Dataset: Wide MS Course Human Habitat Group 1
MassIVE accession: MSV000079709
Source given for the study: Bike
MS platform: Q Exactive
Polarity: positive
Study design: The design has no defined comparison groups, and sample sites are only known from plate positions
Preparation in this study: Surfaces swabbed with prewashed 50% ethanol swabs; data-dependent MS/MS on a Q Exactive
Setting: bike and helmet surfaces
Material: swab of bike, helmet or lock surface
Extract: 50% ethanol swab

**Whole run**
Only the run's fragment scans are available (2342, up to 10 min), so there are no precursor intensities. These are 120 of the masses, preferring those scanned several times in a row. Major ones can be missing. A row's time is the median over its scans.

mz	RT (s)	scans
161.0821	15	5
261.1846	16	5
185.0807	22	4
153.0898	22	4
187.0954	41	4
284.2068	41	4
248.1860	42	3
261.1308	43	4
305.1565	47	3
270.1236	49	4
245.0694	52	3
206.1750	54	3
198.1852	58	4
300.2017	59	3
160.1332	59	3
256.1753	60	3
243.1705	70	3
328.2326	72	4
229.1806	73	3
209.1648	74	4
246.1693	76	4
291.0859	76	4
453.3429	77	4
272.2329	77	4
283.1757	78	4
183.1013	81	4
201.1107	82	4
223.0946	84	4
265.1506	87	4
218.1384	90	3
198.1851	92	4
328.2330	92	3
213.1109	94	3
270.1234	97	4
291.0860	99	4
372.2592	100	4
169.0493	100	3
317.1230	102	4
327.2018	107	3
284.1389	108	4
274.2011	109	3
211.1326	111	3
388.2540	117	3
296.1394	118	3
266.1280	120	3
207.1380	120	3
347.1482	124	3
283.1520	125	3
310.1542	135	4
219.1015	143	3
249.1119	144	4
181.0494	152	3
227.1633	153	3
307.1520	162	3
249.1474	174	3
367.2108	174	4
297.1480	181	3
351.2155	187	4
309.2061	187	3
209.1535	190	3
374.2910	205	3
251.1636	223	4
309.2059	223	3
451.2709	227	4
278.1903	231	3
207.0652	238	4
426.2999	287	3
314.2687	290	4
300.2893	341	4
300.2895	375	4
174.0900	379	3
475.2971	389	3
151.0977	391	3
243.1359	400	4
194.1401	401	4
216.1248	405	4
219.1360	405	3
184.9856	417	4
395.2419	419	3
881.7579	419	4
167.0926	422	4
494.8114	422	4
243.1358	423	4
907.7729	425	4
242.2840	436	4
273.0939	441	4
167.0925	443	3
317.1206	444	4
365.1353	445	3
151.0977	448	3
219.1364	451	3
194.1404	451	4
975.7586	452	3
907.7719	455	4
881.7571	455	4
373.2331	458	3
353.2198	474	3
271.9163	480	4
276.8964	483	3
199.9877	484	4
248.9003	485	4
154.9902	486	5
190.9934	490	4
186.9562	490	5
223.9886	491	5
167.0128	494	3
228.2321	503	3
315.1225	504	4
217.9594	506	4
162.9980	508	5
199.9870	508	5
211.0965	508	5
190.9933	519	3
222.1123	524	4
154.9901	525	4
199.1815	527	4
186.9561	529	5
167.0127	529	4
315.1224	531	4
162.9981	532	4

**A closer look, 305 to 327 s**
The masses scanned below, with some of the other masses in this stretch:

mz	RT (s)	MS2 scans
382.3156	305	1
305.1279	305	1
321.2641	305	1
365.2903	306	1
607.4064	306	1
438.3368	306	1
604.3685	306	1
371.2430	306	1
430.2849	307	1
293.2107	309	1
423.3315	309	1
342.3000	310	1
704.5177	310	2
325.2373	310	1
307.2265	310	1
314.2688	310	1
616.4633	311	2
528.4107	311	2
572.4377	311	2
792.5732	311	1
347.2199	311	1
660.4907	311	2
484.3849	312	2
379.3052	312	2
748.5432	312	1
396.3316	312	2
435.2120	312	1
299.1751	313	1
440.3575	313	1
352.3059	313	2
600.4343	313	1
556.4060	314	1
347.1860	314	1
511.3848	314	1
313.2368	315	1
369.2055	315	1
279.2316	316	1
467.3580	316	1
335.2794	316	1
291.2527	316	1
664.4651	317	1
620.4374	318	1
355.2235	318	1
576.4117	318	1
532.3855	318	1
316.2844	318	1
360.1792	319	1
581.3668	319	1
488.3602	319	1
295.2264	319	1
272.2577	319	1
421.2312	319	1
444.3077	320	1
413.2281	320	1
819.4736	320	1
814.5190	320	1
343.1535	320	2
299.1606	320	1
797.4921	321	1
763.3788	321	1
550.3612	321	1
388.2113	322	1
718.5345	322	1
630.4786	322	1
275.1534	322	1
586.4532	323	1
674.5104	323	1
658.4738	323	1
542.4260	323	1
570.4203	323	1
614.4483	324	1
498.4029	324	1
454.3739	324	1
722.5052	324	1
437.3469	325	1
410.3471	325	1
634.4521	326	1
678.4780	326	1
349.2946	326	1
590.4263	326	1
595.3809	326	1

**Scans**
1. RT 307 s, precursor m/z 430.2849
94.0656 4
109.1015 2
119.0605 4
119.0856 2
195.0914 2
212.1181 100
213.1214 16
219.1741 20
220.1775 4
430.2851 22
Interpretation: Best ion formula, uncertain: C28H36N3O+.
Fragment ions: 94.0656: C6H8N+ | 119.0605: C7H7N2+ | 212.1181: C13H14N3+ | 219.1741: C15H23O+ | 430.2851: precursor
Candidates for C28H35N3O [M+H]+, with the chance of each: CC(C)(C)c1cc(CNC(=Nc2ccccc2)Nc2ccccc2)cc(C(C)(C)C)c1O (in silico), p=0.13 | something else, p=0.87

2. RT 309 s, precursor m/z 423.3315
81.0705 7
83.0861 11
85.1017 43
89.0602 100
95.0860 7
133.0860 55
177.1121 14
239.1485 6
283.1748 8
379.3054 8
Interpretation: [M+H]+ of C22H46O7; a weak lead is CCCCCCCCCCOCCOCCOCCOCCOCCOCCO or something close to it. Likely class: Organooxygen compounds.
Fragment ions: 81.0705: C6H9+ | 83.0861: C6H11+ | 85.1017: C6H13+ | 89.0602: C4H9O2+ | 95.0860: C7H11+ | 133.0860: C6H13O3+ | 177.1121: C8H17O4+ | 239.1485: C10H23O6+ | 283.1748: C12H27O7+ | 379.3054: C20H43O6+

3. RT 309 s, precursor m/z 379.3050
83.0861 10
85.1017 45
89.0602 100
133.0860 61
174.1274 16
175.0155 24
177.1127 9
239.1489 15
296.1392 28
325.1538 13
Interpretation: [M+H]+ of C20H42O6; a weak lead is 2-[2-[2-[2-(2-decoxyethoxy)ethoxy]ethoxy]ethoxy]ethanol, CCCCCCCCCCOCCOCCOCCOCCOCCO or something close to it. Likely class: Organooxygen compounds.
Fragment ions: 83.0861: C6H11+ | 85.1017: C6H13+ | 89.0602: C4H9O2+ | 133.0860: C6H13O3+ | 177.1127: C8H17O4+ | 239.1489: C10H23O6+

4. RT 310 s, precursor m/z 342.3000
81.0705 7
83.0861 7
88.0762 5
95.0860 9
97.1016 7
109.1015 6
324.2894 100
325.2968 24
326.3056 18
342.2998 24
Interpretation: The ion is C20H40NO3+.
Fragment ions: 81.0705: C6H9+ | 83.0861: C6H11+ | 88.0762: C4H10NO+ | 95.0860: C7H11+ | 97.1016: C7H13+ | 109.1015: C8H13+ | 324.2894: C20H38NO2+ | 342.2998: precursor

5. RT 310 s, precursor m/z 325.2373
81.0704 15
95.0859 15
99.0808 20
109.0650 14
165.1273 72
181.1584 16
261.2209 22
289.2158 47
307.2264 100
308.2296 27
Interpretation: Ion C19H33O4+, likely [M+H]+ of C19H32O4; structure open.
Fragment ions: 81.0704: C6H9+ | 95.0859: C7H11+ | 99.0808: C6H11O+ | 109.0650: C7H9O+ | 165.1273: C11H17O+ | 181.1584: C12H21O+ | 261.2209: C18H29O+ | 289.2158: C19H29O2+ | 307.2264: C19H31O3+

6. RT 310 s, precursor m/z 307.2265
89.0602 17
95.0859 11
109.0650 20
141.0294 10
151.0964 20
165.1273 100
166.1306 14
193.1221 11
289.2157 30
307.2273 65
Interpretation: Comes out with scan 5, and the two masses fit one molecule, C19H32O4, as [M+H]+ there and [M+H-H2O]+ here. So this ion is probably C19H31O3+.
Fragment ions: 95.0859: C7H11+ | 109.0650: C7H9O+ | 165.1273: C11H17O+ | 193.1221: C12H17O2+ | 289.2157: C19H29O2+ | 307.2273: precursor

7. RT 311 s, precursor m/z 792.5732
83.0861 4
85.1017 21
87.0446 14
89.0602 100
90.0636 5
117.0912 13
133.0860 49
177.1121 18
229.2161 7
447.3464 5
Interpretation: Low-mass fragments fit 133.0860 C6H13O3+, 117.0912 C6H13O2+, 89.0602 C4H9O2+, 87.0446 C4H7O2+, 85.1017 C6H13+.

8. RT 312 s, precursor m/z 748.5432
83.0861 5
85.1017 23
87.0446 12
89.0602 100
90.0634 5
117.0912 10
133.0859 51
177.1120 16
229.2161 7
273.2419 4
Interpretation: Low-mass fragments fit 133.0859 C6H13O3+, 117.0912 C6H13O2+, 89.0602 C4H9O2+, 87.0446 C4H7O2+, 85.1017 C6H13+.

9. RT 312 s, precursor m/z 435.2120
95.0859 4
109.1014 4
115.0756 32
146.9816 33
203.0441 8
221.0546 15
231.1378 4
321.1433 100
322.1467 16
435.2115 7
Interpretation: Ion C18H37NaO8P+, likely [M+Na]+ of C18H37O8P; structure open. Likely class: Organic phosphoric acids and derivatives.
Fragment ions: 95.0859: C7H11+ | 115.0756: C6H11O2+ | 146.9816: C2H5NaO4P+ | 203.0441: C6H13NaO4P+ | 221.0546: C6H15NaO5P+ | 321.1433: C12H27NaO6P+ | 435.2115: precursor
Candidates for C18H37O8P [M+Na]+, with the chance of each: bis(2-butoxyethyl) 2-(4-oxobutoxy)ethyl phosphate, CCCCOCCOP(=O)(OCCOCCCC)OCCOCCCC=O, p=0.11 | CCCCOCCOP(=O)(OCCOCCCC)OCCOC(=O)CCC (in silico), p=0.08 | CCCCOCCOP(=O)(OCCOCCCC)OCCOC(=O)C(C)C (in silico), p=0.03 | something else, p=0.78

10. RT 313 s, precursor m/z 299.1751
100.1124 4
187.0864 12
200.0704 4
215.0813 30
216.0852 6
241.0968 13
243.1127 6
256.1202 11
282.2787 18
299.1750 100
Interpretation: 6PPD-quinone, C18H22N2O2, [M+H]+, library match (level 2). SMILES N(C1=CC(=O)C(NC(C)CC(C)C)=CC1=O)c1ccccc1 A positional isomer or stereoisomer could give the same spectrum.
Fragment ions: 100.1124: C6H14N+ | 187.0864: C11H11N2O+ | 200.0704: C12H10NO2+ | 215.0813: C12H11N2O2+ | 241.0968: C14H13N2O2+ | 243.1127: C14H15N2O2+ | 256.1202: C15H16N2O2+• | 299.1750: precursor

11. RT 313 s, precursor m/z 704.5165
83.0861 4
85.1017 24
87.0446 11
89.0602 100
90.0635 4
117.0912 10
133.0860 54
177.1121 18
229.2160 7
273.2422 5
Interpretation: [M+NH4]+ of C34H70O13; a weak lead is CCCCCCCCCCOCCOCCOCCOCCOCCOCCOCCOCCOCCOCCOCCOCCO or something close to it. Likely class: Organooxygen compounds.
Fragment ions: 83.0861: C6H11+ | 85.1017: C6H13+ | 87.0446: C4H7O2+ | 89.0602: C4H9O2+ | 117.0912: C6H13O2+ | 133.0860: C6H13O3+ | 177.1121: C8H17O4+ | 229.2160: C14H29O2+ | 273.2422: C16H33O3+

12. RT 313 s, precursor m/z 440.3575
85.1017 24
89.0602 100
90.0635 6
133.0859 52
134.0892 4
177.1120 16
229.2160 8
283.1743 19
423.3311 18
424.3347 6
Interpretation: Appears at about the same time as scan 2, and together they fit one molecule, C22H46O7, as [M+H]+ there and [M+NH4]+ here. So this ion is probably C22H50NO7+.
Fragment ions: 85.1017: C6H13+ | 89.0602: C4H9O2+ | 133.0859: C6H13O3+ | 177.1120: C8H17O4+ | 229.2160: C14H29O2+ | 283.1743: C12H27O7+ | 423.3311: C22H47O7+
Candidates for C22H46O7 [M+NH4]+, with the chance of each: CCCCCCCCCCOCCOCCOCCOCCOCCOCCO, p=0.45 | CC(C)CCCCCCCOCCOCCOCCOCCOCCOCCO, p=0.06 | something else, p=0.49

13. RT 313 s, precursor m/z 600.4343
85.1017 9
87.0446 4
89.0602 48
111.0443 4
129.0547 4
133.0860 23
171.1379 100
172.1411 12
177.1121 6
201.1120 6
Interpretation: Ion C29H62NO11+, likely [M+NH4]+ of C29H58O11; structure open. A better scan would help confirm this.
Fragment ions: 85.1017: C6H13+ | 87.0446: C4H7O2+ | 89.0602: C4H9O2+ | 129.0547: C6H9O3+ | 133.0860: C6H13O3+ | 171.1379: C10H19O2+ | 177.1121: C8H17O4+ | 201.1120: C10H17O4+

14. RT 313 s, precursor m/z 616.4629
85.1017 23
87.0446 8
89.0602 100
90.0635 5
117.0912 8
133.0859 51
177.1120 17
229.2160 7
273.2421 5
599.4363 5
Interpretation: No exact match. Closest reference: Polidocanol, CCCCCCCCCCCCOCCOCCOCCOCCOCCOCCOCCOCCOCCO ([M+NH4]+ 600.4681), shifted by +15.9949 (+O). Formula C30H62O11, [M+NH4]+. Probably an extra oxygen (hydroxylated or oxidized form); the site is not known. The link is tentative.
Fragment ions: 85.1017: C6H13+ | 87.0446: C4H7O2+ | 89.0602: C4H9O2+ | 117.0912: C6H13O2+ | 133.0859: C6H13O3+ | 177.1120: C8H17O4+ | 229.2160: C14H29O2+ | 273.2421: C16H33O3+ | 599.4363: C30H63O11+

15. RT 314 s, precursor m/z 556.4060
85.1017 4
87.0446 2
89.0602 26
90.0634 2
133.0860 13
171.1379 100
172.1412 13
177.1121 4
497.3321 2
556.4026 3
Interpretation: Ion C27H58NO10+, likely [M+NH4]+ of C27H54O10; structure open. Likely class: Fatty Acyls.
Fragment ions: 85.1017: C6H13+ | 89.0602: C4H9O2+ | 133.0860: C6H13O3+ | 171.1379: C10H19O2+ | 556.4026: precursor
Candidates for C27H54O10 [M+NH4]+, with the chance of each: CCCCCCCC(=O)OCCOCCOCCOCCOCCOCCOCCOCCOC(C)C, p=0.43 | something else, p=0.57

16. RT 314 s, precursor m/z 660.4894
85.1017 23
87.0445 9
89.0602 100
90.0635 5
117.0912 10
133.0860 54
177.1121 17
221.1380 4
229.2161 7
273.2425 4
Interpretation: [M+NH4]+ of C32H66O12; a weak lead is CCCCCCCCCCOCCOCCOCCOCCOCCOCCOCCOCCOCCOCCOCCO or something close to it. Likely class: Organooxygen compounds.
Fragment ions: 85.1017: C6H13+ | 87.0445: C4H7O2+ | 89.0602: C4H9O2+ | 117.0912: C6H13O2+ | 133.0860: C6H13O3+ | 177.1121: C8H17O4+ | 221.1380: C10H21O5+ | 229.2161: C14H29O2+

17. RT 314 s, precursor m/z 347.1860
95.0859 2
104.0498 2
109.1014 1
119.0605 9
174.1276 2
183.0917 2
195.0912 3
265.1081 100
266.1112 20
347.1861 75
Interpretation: Ion C21H23N4O+, likely [M+H]+ of C21H22N4O; structure open.
Fragment ions: 119.0605: C7H7N2+ | 265.1081: C15H13N4O+ | 347.1861: precursor

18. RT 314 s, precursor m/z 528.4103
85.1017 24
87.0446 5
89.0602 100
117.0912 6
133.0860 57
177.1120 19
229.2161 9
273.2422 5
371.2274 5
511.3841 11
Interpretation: [M+NH4]+ of C26H54O9; a weak lead is CCCCCCCCCCOCCOCCOCCOCCOCCOCCOCCOCCO or something close to it. Likely class: Organooxygen compounds.
Fragment ions: 85.1017: C6H13+ | 87.0446: C4H7O2+ | 89.0602: C4H9O2+ | 117.0912: C6H13O2+ | 133.0860: C6H13O3+ | 177.1120: C8H17O4+ | 229.2161: C14H29O2+ | 273.2422: C16H33O3+ | 371.2274: C16H35O9+ | 511.3841: C26H55O9+

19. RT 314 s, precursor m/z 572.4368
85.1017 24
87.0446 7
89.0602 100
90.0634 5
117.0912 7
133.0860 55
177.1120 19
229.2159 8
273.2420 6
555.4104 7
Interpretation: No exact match. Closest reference: Polidocanol, CCCCCCCCCCCCOCCOCCOCCOCCOCCOCCOCCOCCOCCO ([M+NH4]+ 600.4681), shifted by -28.0313 (-C2H4). So [M+NH4]+ of C28H58O10. Probably C2H4 fewer (chain two carbons shorter); the site is not known. Treat the relationship as a lead only.
Fragment ions: 85.1017: C6H13+ | 87.0446: C4H7O2+ | 89.0602: C4H9O2+ | 117.0912: C6H13O2+ | 133.0860: C6H13O3+ | 177.1120: C8H17O4+ | 229.2159: C14H29O2+ | 273.2420: C16H33O3+ | 555.4104: C28H59O10+

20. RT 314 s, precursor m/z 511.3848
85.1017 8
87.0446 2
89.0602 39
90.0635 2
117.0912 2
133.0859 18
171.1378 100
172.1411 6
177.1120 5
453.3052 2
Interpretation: Appears at about the same time as scan 18, and the two masses fit one molecule, C26H54O9, as [M+NH4]+ there and [M+H]+ here. So this ion is probably C26H55O9+.
Fragment ions: 85.1017: C6H13+ | 89.0602: C4H9O2+ | 133.0859: C6H13O3+ | 171.1378: C10H19O2+ | 177.1120: C8H17O4+

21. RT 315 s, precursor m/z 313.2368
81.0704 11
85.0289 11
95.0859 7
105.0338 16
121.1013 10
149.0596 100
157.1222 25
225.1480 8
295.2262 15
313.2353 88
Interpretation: Precursor loses H2O to 295.2262. Low-mass fragments fit 157.1222 C9H17O2+, 95.0859 C7H11+, 85.0289 C4H5O2+, 81.0704 C6H9+.

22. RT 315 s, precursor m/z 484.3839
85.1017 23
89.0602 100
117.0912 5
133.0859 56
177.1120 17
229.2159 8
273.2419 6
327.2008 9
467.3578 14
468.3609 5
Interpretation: [M+NH4]+ of C24H50O8; a weak lead is CCCCCCCCCCOCCOCCOCCOCCOCCOCCOCCO or something close to it. Likely class: Organooxygen compounds.
Fragment ions: 85.1017: C6H13+ | 89.0602: C4H9O2+ | 117.0912: C6H13O2+ | 133.0859: C6H13O3+ | 177.1120: C8H17O4+ | 229.2159: C14H29O2+ | 327.2008: C14H31O8+ | 467.3578: C24H51O8+

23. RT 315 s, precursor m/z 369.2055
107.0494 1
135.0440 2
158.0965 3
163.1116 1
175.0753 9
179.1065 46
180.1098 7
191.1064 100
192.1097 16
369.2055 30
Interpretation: The ion is C23H29O4+.
Fragment ions: 175.0753: C11H11O2+ | 179.1065: C11H15O2+ | 191.1064: C12H15O2+ | 369.2055: precursor

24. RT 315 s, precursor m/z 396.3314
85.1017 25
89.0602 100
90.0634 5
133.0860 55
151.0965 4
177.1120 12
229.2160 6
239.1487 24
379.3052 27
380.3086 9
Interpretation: Comes out with scan 3, and the two masses fit one molecule, C20H42O6, as [M+H]+ there and [M+NH4]+ here. [M+NH4]+ of C20H42O6; a weak lead is 2-[2-[2-[2-(2-decoxyethoxy)ethoxy]ethoxy]ethoxy]ethanol, CCCCCCCCCCOCCOCCOCCOCCOCCO or something close to it. Likely class: Organooxygen compounds.
Fragment ions: 85.1017: C6H13+ | 89.0602: C4H9O2+ | 133.0860: C6H13O3+ | 151.0965: C6H15O4+ | 177.1120: C8H17O4+ | 239.1487: C10H23O6+ | 379.3052: C20H43O6+

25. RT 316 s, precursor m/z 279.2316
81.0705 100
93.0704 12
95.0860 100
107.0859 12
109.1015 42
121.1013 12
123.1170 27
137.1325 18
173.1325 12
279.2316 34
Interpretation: Likely the lipid FA 18:3 (C18H30O2, [M+H]+).
Fragment ions: 81.0705: C6H9+ | 93.0704: C7H9+ | 95.0860: C7H11+ | 107.0859: C8H11+ | 109.1015: C8H13+ | 123.1170: C9H15+ | 137.1325: C10H17+ | 279.2316: precursor

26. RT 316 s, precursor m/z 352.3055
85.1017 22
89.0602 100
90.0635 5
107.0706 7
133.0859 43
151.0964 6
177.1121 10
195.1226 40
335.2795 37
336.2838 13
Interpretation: Ion C18H42NO5+, likely [M+NH4]+ of C18H38O5; structure open. Likely class: Organooxygen compounds.
Fragment ions: 85.1017: C6H13+ | 107.0706: C4H11O3+ | 151.0964: C6H15O4+ | 195.1226: C8H19O5+ | 335.2795: C18H39O5+
Candidates for C18H38O5 [M+NH4]+, with the chance of each: 2-[2-[2-(2-decoxyethoxy)ethoxy]ethoxy]ethanol, CCCCCCCCCCOCCOCCOCCOCCO, p=0.37 | 2-[2-[2-[2-(8-methylnonoxy)ethoxy]ethoxy]ethoxy]ethanol, CC(C)CCCCCCCOCCOCCOCCOCCO, p=0.05 | something else, p=0.58

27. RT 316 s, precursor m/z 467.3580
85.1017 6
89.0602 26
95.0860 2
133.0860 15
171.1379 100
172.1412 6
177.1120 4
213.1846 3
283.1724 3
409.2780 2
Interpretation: Comes out with scan 22, and the two masses fit one molecule, C24H50O8, as [M+NH4]+ there and [M+H]+ here. That would make the ion C24H51O8+.
Fragment ions: 85.1017: C6H13+ | 89.0602: C4H9O2+ | 133.0860: C6H13O3+ | 171.1379: C10H19O2+

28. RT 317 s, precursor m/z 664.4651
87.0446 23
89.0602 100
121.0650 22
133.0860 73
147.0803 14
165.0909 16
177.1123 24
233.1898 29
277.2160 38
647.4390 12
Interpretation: Ion C34H66NO11+, likely [M+NH4]+ of C34H62O11; structure open.
Fragment ions: 87.0446: C4H7O2+ | 89.0602: C4H9O2+ | 121.0650: C8H9O+ | 133.0860: C6H13O3+ | 147.0803: C10H11O+ | 165.0909: C10H13O2+ | 177.1123: C8H17O4+ | 233.1898: C16H25O+ | 277.2160: C18H29O2+ | 647.4390: C34H63O11+
Candidates for C34H62O11 [M+NH4]+, with the chance of each: Oxtoxynol-10, CC(C)(C)CC(C)(C)c1ccc(OCCOCCOCCOCCOCCOCCOCCOCCOCCOCCO)cc1, p=0.28 | CCCCCCCCc1ccc(OCCOCCOCCOCCOCCOCCOCCOCCOCCOCCO)cc1, p=0.10 | something else, p=0.62

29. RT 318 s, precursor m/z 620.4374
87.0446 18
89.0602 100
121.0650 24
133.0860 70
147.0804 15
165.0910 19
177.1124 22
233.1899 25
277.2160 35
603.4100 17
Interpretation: Tentatively Igepal CA, CC(C)(C)CC(C)(C)c1ccc(OCCOCCOCCOCCOCCOCCOCCOCCOCCO)cc1 (C32H58O10, [M+NH4]+). Likely class: Benzene and substituted derivatives.
Fragment ions: 87.0446: C4H7O2+ | 89.0602: C4H9O2+ | 121.0650: C8H9O+ | 133.0860: C6H13O3+ | 147.0804: C10H11O+ | 165.0910: C10H13O2+ | 177.1124: C8H17O4+ | 233.1899: C16H25O+ | 277.2160: C18H29O2+ | 603.4100: C32H59O10+
Candidates for C32H58O10 [M+NH4]+, with the chance of each: Igepal CA, CC(C)(C)CC(C)(C)c1ccc(OCCOCCOCCOCCOCCOCCOCCOCCOCCO)cc1, p=0.55 | CCCCCCCCc1ccc(OCCOCCOCCOCCOCCOCCOCCOCCOCCO)cc1, p=0.13 | something else, p=0.32

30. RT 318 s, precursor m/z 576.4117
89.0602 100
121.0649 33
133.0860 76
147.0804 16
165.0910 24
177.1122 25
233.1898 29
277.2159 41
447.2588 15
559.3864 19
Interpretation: [M+NH4]+ of C30H54O9; a weak lead is CCCCCCCCc1ccc(OCCOCCOCCOCCOCCOCCOCCOCCO)cc1 or something close to it. Likely class: Benzene and substituted derivatives.
Fragment ions: 89.0602: C4H9O2+ | 121.0649: C8H9O+ | 133.0860: C6H13O3+ | 147.0804: C10H11O+ | 165.0910: C10H13O2+ | 177.1122: C8H17O4+ | 233.1898: C16H25O+ | 277.2159: C18H29O2+ | 447.2588: C22H39O9+ | 559.3864: C30H55O9+

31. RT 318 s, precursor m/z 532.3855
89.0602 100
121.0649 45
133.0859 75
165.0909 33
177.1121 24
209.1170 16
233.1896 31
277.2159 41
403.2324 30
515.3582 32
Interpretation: [M+NH4]+ of C28H50O8, probably CC(C)(C)CC(C)(C)c1ccc(OCCOCCOCCOCCOCCOCCOCCO)cc1. Likely class: Benzene and substituted derivatives.
Fragment ions: 121.0649: C8H9O+ | 165.0909: C10H13O2+ | 209.1170: C12H17O3+ | 233.1896: C16H25O+ | 277.2159: C18H29O2+ | 403.2324: C20H35O8+ | 515.3582: C28H51O8+
Candidates for C28H50O8 [M+NH4]+, with the chance of each: CC(C)(C)CC(C)(C)c1ccc(OCCOCCOCCOCCOCCOCCOCCO)cc1, p=0.76 | something else, p=0.24

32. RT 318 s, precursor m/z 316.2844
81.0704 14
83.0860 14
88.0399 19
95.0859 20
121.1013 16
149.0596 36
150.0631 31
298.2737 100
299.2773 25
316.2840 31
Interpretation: Ion C18H38NO3+, likely [M+H]+ of C18H37NO3; structure open.
Fragment ions: 81.0704: C6H9+ | 83.0860: C6H11+ | 88.0399: C3H6NO2+ | 95.0859: C7H11+ | 298.2737: C18H36NO2+ | 316.2840: precursor

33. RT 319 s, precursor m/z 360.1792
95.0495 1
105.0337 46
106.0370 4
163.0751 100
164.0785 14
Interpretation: Tentatively Di(propylene glycol) dibenzoate, CC(COCC(C)OC(=O)c1ccccc1)OC(=O)c1ccccc1 (C20H22O5, [M+NH4]+). Likely class: Benzene and substituted derivatives.
Fragment ions: 105.0337: C7H5O+ | 163.0751: C10H11O2+
Candidates for C20H22O5 [M+NH4]+, with the chance of each: Di(propylene glycol) dibenzoate, CC(COCC(C)OC(=O)c1ccccc1)OC(=O)c1ccccc1, p=0.63 | 2-(2-benzoyloxypropoxy)propyl benzoate, CC(COC(=O)c1ccccc1)OCC(C)OC(=O)c1ccccc1, p=0.14 | 2-(1-benzoyloxypropan-2-yloxy)propyl benzoate, CC(COC(=O)c1ccccc1)OC(C)COC(=O)c1ccccc1, p=0.06 | 3-(3-benzoyloxypropoxy)propyl benzoate, O=C(OCCCOCCCOC(=O)c1ccccc1)c1ccccc1, p=0.04 | something else, p=0.13

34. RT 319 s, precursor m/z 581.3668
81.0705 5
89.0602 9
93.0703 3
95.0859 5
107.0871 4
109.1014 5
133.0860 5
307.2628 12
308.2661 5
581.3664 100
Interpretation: Appears at about the same time as scan 30, and the two masses fit one molecule, C30H54O9, as [M+NH4]+ there and [M+Na]+ here. That would make the ion C30H54NaO9+.
Fragment ions: 81.0705: C6H9+ | 89.0602: C4H9O2+ | 93.0703: C7H9+ | 95.0859: C7H11+ | 109.1014: C8H13+ | 133.0860: C6H13O3+ | 307.2628: C20H35O2+ | 581.3664: precursor

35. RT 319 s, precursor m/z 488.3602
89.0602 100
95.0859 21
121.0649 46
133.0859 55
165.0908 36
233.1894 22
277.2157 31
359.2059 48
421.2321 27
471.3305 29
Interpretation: Tentatively CC(C)(C)CC(C)(C)c1ccc(OCCOCCOCCOCCOCCOCCO)cc1 (C26H46O7, [M+NH4]+). A better scan would help confirm this.
Fragment ions: 95.0859: C7H11+ | 121.0649: C8H9O+ | 165.0908: C10H13O2+ | 233.1894: C16H25O+ | 359.2059: C18H31O7+ | 471.3305: C26H47O7+
Candidates for C26H46O7 [M+NH4]+, with the chance of each: CC(C)(C)CC(C)(C)c1ccc(OCCOCCOCCOCCOCCOCCO)cc1, p=0.65 | something else, p=0.35

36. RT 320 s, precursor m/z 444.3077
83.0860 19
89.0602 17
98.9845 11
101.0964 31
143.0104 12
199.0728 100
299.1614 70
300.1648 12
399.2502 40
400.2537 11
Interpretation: Ion C20H47NO7P+, likely [M+NH4]+ of C20H43O7P; structure open.
Fragment ions: 83.0860: C6H11+ | 89.0602: C4H9O2+ | 98.9845: H4O4P+ | 101.0964: C6H13O+ | 143.0104: C2H8O5P+ | 199.0728: C6H16O5P+ | 299.1614: C12H28O6P+ | 399.2502: C18H40O7P+
Candidates for C20H43O7P [M+NH4]+, with the chance of each: CCCCCCOCCOP(=O)(OCCOCCCC)OCCOCCCC (in silico), p=0.10 | something else, p=0.90

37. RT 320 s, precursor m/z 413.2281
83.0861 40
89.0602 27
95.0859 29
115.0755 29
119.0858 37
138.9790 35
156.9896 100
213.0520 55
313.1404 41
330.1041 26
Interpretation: Best ion formula, uncertain: C18H38O8P+.
Fragment ions: 83.0861: C6H11+ | 89.0602: C4H9O2+ | 95.0859: C7H11+ | 115.0755: C6H11O2+ | 119.0858: C9H11+ | 138.9790: C2H4O5P+ | 156.9896: C2H6O6P+ | 213.0520: C6H14O6P+ | 313.1404: C12H26O7P+

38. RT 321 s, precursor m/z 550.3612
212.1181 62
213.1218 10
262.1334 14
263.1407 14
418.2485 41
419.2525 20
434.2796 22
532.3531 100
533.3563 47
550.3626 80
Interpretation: Best ion formula, uncertain: C33H48N3O4+.
Fragment ions: 212.1181: C13H14N3+ | 262.1334: C17H16N3+ | 418.2485: C26H32N3O2+ | 434.2796: C27H36N3O2+ | 532.3531: C33H46N3O3+ | 550.3626: precursor

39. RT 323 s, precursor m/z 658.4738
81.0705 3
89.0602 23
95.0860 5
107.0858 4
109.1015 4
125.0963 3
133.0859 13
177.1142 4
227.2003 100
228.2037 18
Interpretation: Likely CCCCCCCCCCCC(=O)OCCOCCOCCOCCOCCOCCOCCOCCOCCOCCO or a close isomer (C32H64O12, [M+NH4]+). Likely class: Fatty Acyls.
Fragment ions: 89.0602: C4H9O2+ | 95.0860: C7H11+ | 107.0858: C8H11+ | 133.0859: C6H13O3+ | 227.2003: C14H27O2+

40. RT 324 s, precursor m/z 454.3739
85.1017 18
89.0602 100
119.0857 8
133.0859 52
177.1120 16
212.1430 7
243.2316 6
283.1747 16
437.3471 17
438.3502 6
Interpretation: [M+NH4]+ of C23H48O7; a weak lead is CCCCCCCCCCCOCCOCCOCCOCCOCCOCCO or something close to it. Likely class: Organooxygen compounds.
Fragment ions: 85.1017: C6H13+ | 89.0602: C4H9O2+ | 119.0857: C9H11+ | 133.0859: C6H13O3+ | 177.1120: C8H17O4+ | 243.2316: C15H31O2+ | 283.1747: C12H27O7+ | 437.3471: C23H49O7+

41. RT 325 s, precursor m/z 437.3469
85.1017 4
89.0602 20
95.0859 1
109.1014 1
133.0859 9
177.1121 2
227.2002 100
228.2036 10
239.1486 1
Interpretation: Comes out with scan 40, and the two masses fit one molecule, C23H48O7, as [M+NH4]+ there and [M+H]+ here. The ion is then C23H49O7+.
Fragment ions: 85.1017: C6H13+ | 89.0602: C4H9O2+ | 133.0859: C6H13O3+ | 227.2002: C14H27O2+
Candidates for C23H48O7 [M+H]+, with the chance of each: CCCCCCCCCCCOCCOCCOCCOCCOCCOCCO, p=0.31 | something else, p=0.69

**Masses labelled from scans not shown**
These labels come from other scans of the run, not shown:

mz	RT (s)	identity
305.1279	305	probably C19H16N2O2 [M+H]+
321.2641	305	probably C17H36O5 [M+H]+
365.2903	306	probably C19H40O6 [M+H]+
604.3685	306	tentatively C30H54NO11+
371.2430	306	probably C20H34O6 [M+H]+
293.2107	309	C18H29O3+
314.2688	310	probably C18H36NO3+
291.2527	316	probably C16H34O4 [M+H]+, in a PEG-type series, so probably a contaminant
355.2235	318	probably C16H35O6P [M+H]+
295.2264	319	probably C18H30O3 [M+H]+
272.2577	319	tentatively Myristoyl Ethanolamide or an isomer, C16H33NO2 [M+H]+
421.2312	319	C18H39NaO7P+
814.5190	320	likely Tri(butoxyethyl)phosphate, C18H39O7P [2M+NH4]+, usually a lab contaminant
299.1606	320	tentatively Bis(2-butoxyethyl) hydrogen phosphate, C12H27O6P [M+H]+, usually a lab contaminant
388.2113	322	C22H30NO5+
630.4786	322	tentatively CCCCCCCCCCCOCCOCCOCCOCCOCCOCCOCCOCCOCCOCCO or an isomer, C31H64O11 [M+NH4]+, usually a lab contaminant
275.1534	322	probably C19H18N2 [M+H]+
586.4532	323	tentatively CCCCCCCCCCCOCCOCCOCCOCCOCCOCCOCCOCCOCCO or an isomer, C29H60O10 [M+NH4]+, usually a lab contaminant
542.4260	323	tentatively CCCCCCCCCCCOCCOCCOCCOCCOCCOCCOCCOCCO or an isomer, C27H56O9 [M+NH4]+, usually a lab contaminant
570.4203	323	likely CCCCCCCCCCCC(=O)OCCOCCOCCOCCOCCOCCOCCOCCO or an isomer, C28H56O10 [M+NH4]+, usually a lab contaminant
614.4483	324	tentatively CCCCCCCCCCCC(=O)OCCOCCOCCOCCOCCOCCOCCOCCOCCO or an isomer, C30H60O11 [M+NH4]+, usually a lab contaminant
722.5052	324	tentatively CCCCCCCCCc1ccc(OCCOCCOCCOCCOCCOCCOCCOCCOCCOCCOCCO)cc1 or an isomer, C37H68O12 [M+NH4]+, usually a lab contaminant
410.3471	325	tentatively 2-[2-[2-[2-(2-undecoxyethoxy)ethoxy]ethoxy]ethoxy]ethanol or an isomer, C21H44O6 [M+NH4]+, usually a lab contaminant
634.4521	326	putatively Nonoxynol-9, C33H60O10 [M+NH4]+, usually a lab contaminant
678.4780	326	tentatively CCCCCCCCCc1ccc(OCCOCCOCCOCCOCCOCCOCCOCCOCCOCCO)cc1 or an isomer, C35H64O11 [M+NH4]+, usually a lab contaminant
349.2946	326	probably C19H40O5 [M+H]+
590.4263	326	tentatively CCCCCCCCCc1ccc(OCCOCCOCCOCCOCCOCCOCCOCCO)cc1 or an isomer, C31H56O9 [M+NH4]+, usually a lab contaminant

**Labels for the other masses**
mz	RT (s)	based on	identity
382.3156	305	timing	probably [M+NH4]+ of the molecule that gives 365.2903 (C19H40O6)
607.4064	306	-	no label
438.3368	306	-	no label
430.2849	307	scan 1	tentatively C28H36N3O+
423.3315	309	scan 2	tentatively CCCCCCCCCCOCCOCCOCCOCCOCCOCCO or an isomer, C22H46O7 [M+H]+, usually a lab contaminant
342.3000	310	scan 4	C20H40NO3+
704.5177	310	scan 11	tentatively CCCCCCCCCCOCCOCCOCCOCCOCCOCCOCCOCCOCCOCCOCCOCCO or an isomer, C34H70O13 [M+NH4]+, usually a lab contaminant
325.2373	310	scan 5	probably C19H32O4 [M+H]+
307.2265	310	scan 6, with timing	probably [M+H-H2O]+ of the molecule that gives 325.2373 (C19H32O4)
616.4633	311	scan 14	probably C30H62O11 [M+NH4]+, in a PEG-type series, so probably a contaminant
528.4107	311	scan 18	tentatively CCCCCCCCCCOCCOCCOCCOCCOCCOCCOCCOCCO or an isomer, C26H54O9 [M+NH4]+, usually a lab contaminant
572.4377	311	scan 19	probably C28H58O10 [M+NH4]+, in a PEG-type series, so probably a contaminant
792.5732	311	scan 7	no label
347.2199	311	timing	probably [M+Na]+ of the molecule that gives 325.2373 (C19H32O4)
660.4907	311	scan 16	tentatively CCCCCCCCCCOCCOCCOCCOCCOCCOCCOCCOCCOCCOCCOCCO or an isomer, C32H66O12 [M+NH4]+, usually a lab contaminant
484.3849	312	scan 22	tentatively CCCCCCCCCCOCCOCCOCCOCCOCCOCCOCCO or an isomer, C24H50O8 [M+NH4]+, usually a lab contaminant
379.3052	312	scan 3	tentatively 2-[2-[2-[2-(2-decoxyethoxy)ethoxy]ethoxy]ethoxy]ethanol or an isomer, C20H42O6 [M+H]+, usually a lab contaminant
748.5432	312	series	probably an ethoxylated polymer, one of a series with steps of C2H4O
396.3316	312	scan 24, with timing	probably [M+NH4]+ of the molecule that gives 379.3052 (C20H42O6), usually a lab contaminant
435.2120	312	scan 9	probably C18H37O8P [M+Na]+
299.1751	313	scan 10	putatively 6PPD-quinone, C18H22N2O2 [M+H]+, usually a lab contaminant
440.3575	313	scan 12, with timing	probably [M+NH4]+ of the molecule that gives 423.3315 (tentatively CCCCCCCCCCOCCOCCOCCOCCOCCOCCO or an isomer), usually a lab contaminant
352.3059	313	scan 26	probably C18H38O5 [M+NH4]+, in a PEG-type series, so probably a contaminant
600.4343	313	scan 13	probably C29H58O11 [M+NH4]+
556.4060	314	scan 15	probably C27H54O10 [M+NH4]+
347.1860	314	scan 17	probably C21H22N4O [M+H]+
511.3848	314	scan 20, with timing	probably [M+H]+ of the molecule that gives 528.4107 (tentatively CCCCCCCCCCOCCOCCOCCOCCOCCOCCOCCOCCO or an isomer), usually a lab contaminant
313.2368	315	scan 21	no label
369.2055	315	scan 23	C23H29O4+
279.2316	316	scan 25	likely FA 18:3, C18H30O2 [M+H]+
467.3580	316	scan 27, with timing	probably [M+H]+ of the molecule that gives 484.3849 (tentatively CCCCCCCCCCOCCOCCOCCOCCOCCOCCOCCO or an isomer), usually a lab contaminant
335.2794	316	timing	probably [M+H]+ of the molecule that gives 352.3059 (C18H38O5), in a PEG-type series, so probably a contaminant
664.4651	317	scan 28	probably C34H62O11 [M+NH4]+, in a PEG-type series, so probably a contaminant
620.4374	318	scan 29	tentatively Igepal CA, C32H58O10 [M+NH4]+, usually a lab contaminant
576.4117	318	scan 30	tentatively CCCCCCCCc1ccc(OCCOCCOCCOCCOCCOCCOCCOCCO)cc1 or an isomer, C30H54O9 [M+NH4]+, usually a lab contaminant
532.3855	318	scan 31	likely CC(C)(C)CC(C)(C)c1ccc(OCCOCCOCCOCCOCCOCCOCCO)cc1, C28H50O8 [M+NH4]+, usually a lab contaminant
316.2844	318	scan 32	probably C18H37NO3 [M+H]+
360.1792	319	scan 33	tentatively Di(propylene glycol) dibenzoate, C20H22O5 [M+NH4]+, usually a lab contaminant
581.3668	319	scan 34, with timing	probably [M+Na]+ of the molecule that gives 576.4117 (tentatively CCCCCCCCc1ccc(OCCOCCOCCOCCOCCOCCOCCOCCO)cc1 or an isomer), usually a lab contaminant
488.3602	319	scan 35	tentatively CC(C)(C)CC(C)(C)c1ccc(OCCOCCOCCOCCOCCOCCO)cc1, C26H46O7 [M+NH4]+, usually a lab contaminant
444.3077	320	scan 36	probably C20H43O7P [M+NH4]+
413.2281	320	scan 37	tentatively C18H38O8P+
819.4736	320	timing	probably [2M+Na]+ of the molecule that gives 814.5190 (likely Tri(butoxyethyl)phosphate), usually a lab contaminant
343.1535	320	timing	probably [M+H]+ of the molecule that gives 360.1792 (tentatively Di(propylene glycol) dibenzoate), usually a lab contaminant
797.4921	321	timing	probably [2M+H]+ of the molecule that gives 814.5190 (likely Tri(butoxyethyl)phosphate), usually a lab contaminant
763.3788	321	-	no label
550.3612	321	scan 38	tentatively C33H48N3O4+
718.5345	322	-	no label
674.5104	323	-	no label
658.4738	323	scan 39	likely CCCCCCCCCCCC(=O)OCCOCCOCCOCCOCCOCCOCCOCCOCCOCCO or an isomer, C32H64O12 [M+NH4]+, usually a lab contaminant
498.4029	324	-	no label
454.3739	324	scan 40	tentatively CCCCCCCCCCCOCCOCCOCCOCCOCCOCCO or an isomer, C23H48O7 [M+NH4]+, usually a lab contaminant
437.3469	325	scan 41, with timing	probably [M+H]+ of the molecule that gives 454.3739 (tentatively CCCCCCCCCCCOCCOCCOCCOCCOCCOCCO or an isomer), usually a lab contaminant
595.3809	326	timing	probably [M+Na]+ of the molecule that gives 590.4263 (tentatively CCCCCCCCCc1ccc(OCCOCCOCCOCCOCCOCCOCCOCCO)cc1 or an isomer), usually a lab contaminant

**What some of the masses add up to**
- At 306 s, 2 masses probably come from one molecule, C19H40O6: 365.2903 [M+H]+ and 382.3156 [M+NH4]+.
- At 309 s, 2 masses probably come from one molecule, tentatively CCCCCCCCCCOCCOCCOCCOCCOCCOCCO or an isomer (C22H46O7), usually a lab contaminant: 423.3315 [M+H]+ and 440.3575 [M+NH4]+.
- At 310 s, 3 masses probably come from one molecule, C19H32O4: 325.2373 [M+H]+, 347.2199 [M+Na]+ and 307.2265 [M+H-H2O]+.
- At 311 s, 2 masses probably come from one molecule, tentatively CCCCCCCCCCOCCOCCOCCOCCOCCOCCOCCOCCO or an isomer (C26H54O9), usually a lab contaminant: 528.4107 [M+NH4]+ and 511.3848 [M+H]+.
- At 312 s, 2 masses probably come from one molecule, tentatively CCCCCCCCCCOCCOCCOCCOCCOCCOCCOCCO or an isomer (C24H50O8), usually a lab contaminant: 484.3849 [M+NH4]+ and 467.3580 [M+H]+.
- At 312 s, 2 masses probably come from one molecule, tentatively 2-[2-[2-[2-(2-decoxyethoxy)ethoxy]ethoxy]ethoxy]ethanol or an isomer (C20H42O6), usually a lab contaminant: 379.3052 [M+H]+ and 396.3316 [M+NH4]+.
- At 313 s, 2 masses probably come from one molecule, C18H38O5, in a PEG-type series, so probably a contaminant: 352.3059 [M+NH4]+ and 335.2794 [M+H]+.
- At 318 s, 2 masses probably come from one molecule, tentatively CCCCCCCCc1ccc(OCCOCCOCCOCCOCCOCCOCCOCCO)cc1 or an isomer (C30H54O9), usually a lab contaminant: 576.4117 [M+NH4]+ and 581.3668 [M+Na]+.
- At 319 s, 2 masses probably come from one molecule, tentatively Di(propylene glycol) dibenzoate (C20H22O5), usually a lab contaminant: 360.1792 [M+NH4]+ and 343.1535 [M+H]+.
- At 320 s, 3 masses probably come from one molecule, likely Tri(butoxyethyl)phosphate (C18H39O7P), usually a lab contaminant: 814.5190 [2M+NH4]+, 797.4921 [2M+H]+ and 819.4736 [2M+Na]+.
- At 324 s, 2 masses probably come from one molecule, tentatively CCCCCCCCCCCOCCOCCOCCOCCOCCOCCO or an isomer (C23H48O7), usually a lab contaminant: 454.3739 [M+NH4]+ and 437.3469 [M+H]+.
- At 326 s, 2 masses probably come from one molecule, tentatively CCCCCCCCCc1ccc(OCCOCCOCCOCCOCCOCCOCCOCCO)cc1 or an isomer (C31H56O9), usually a lab contaminant: 590.4263 [M+NH4]+ and 595.3809 [M+Na]+.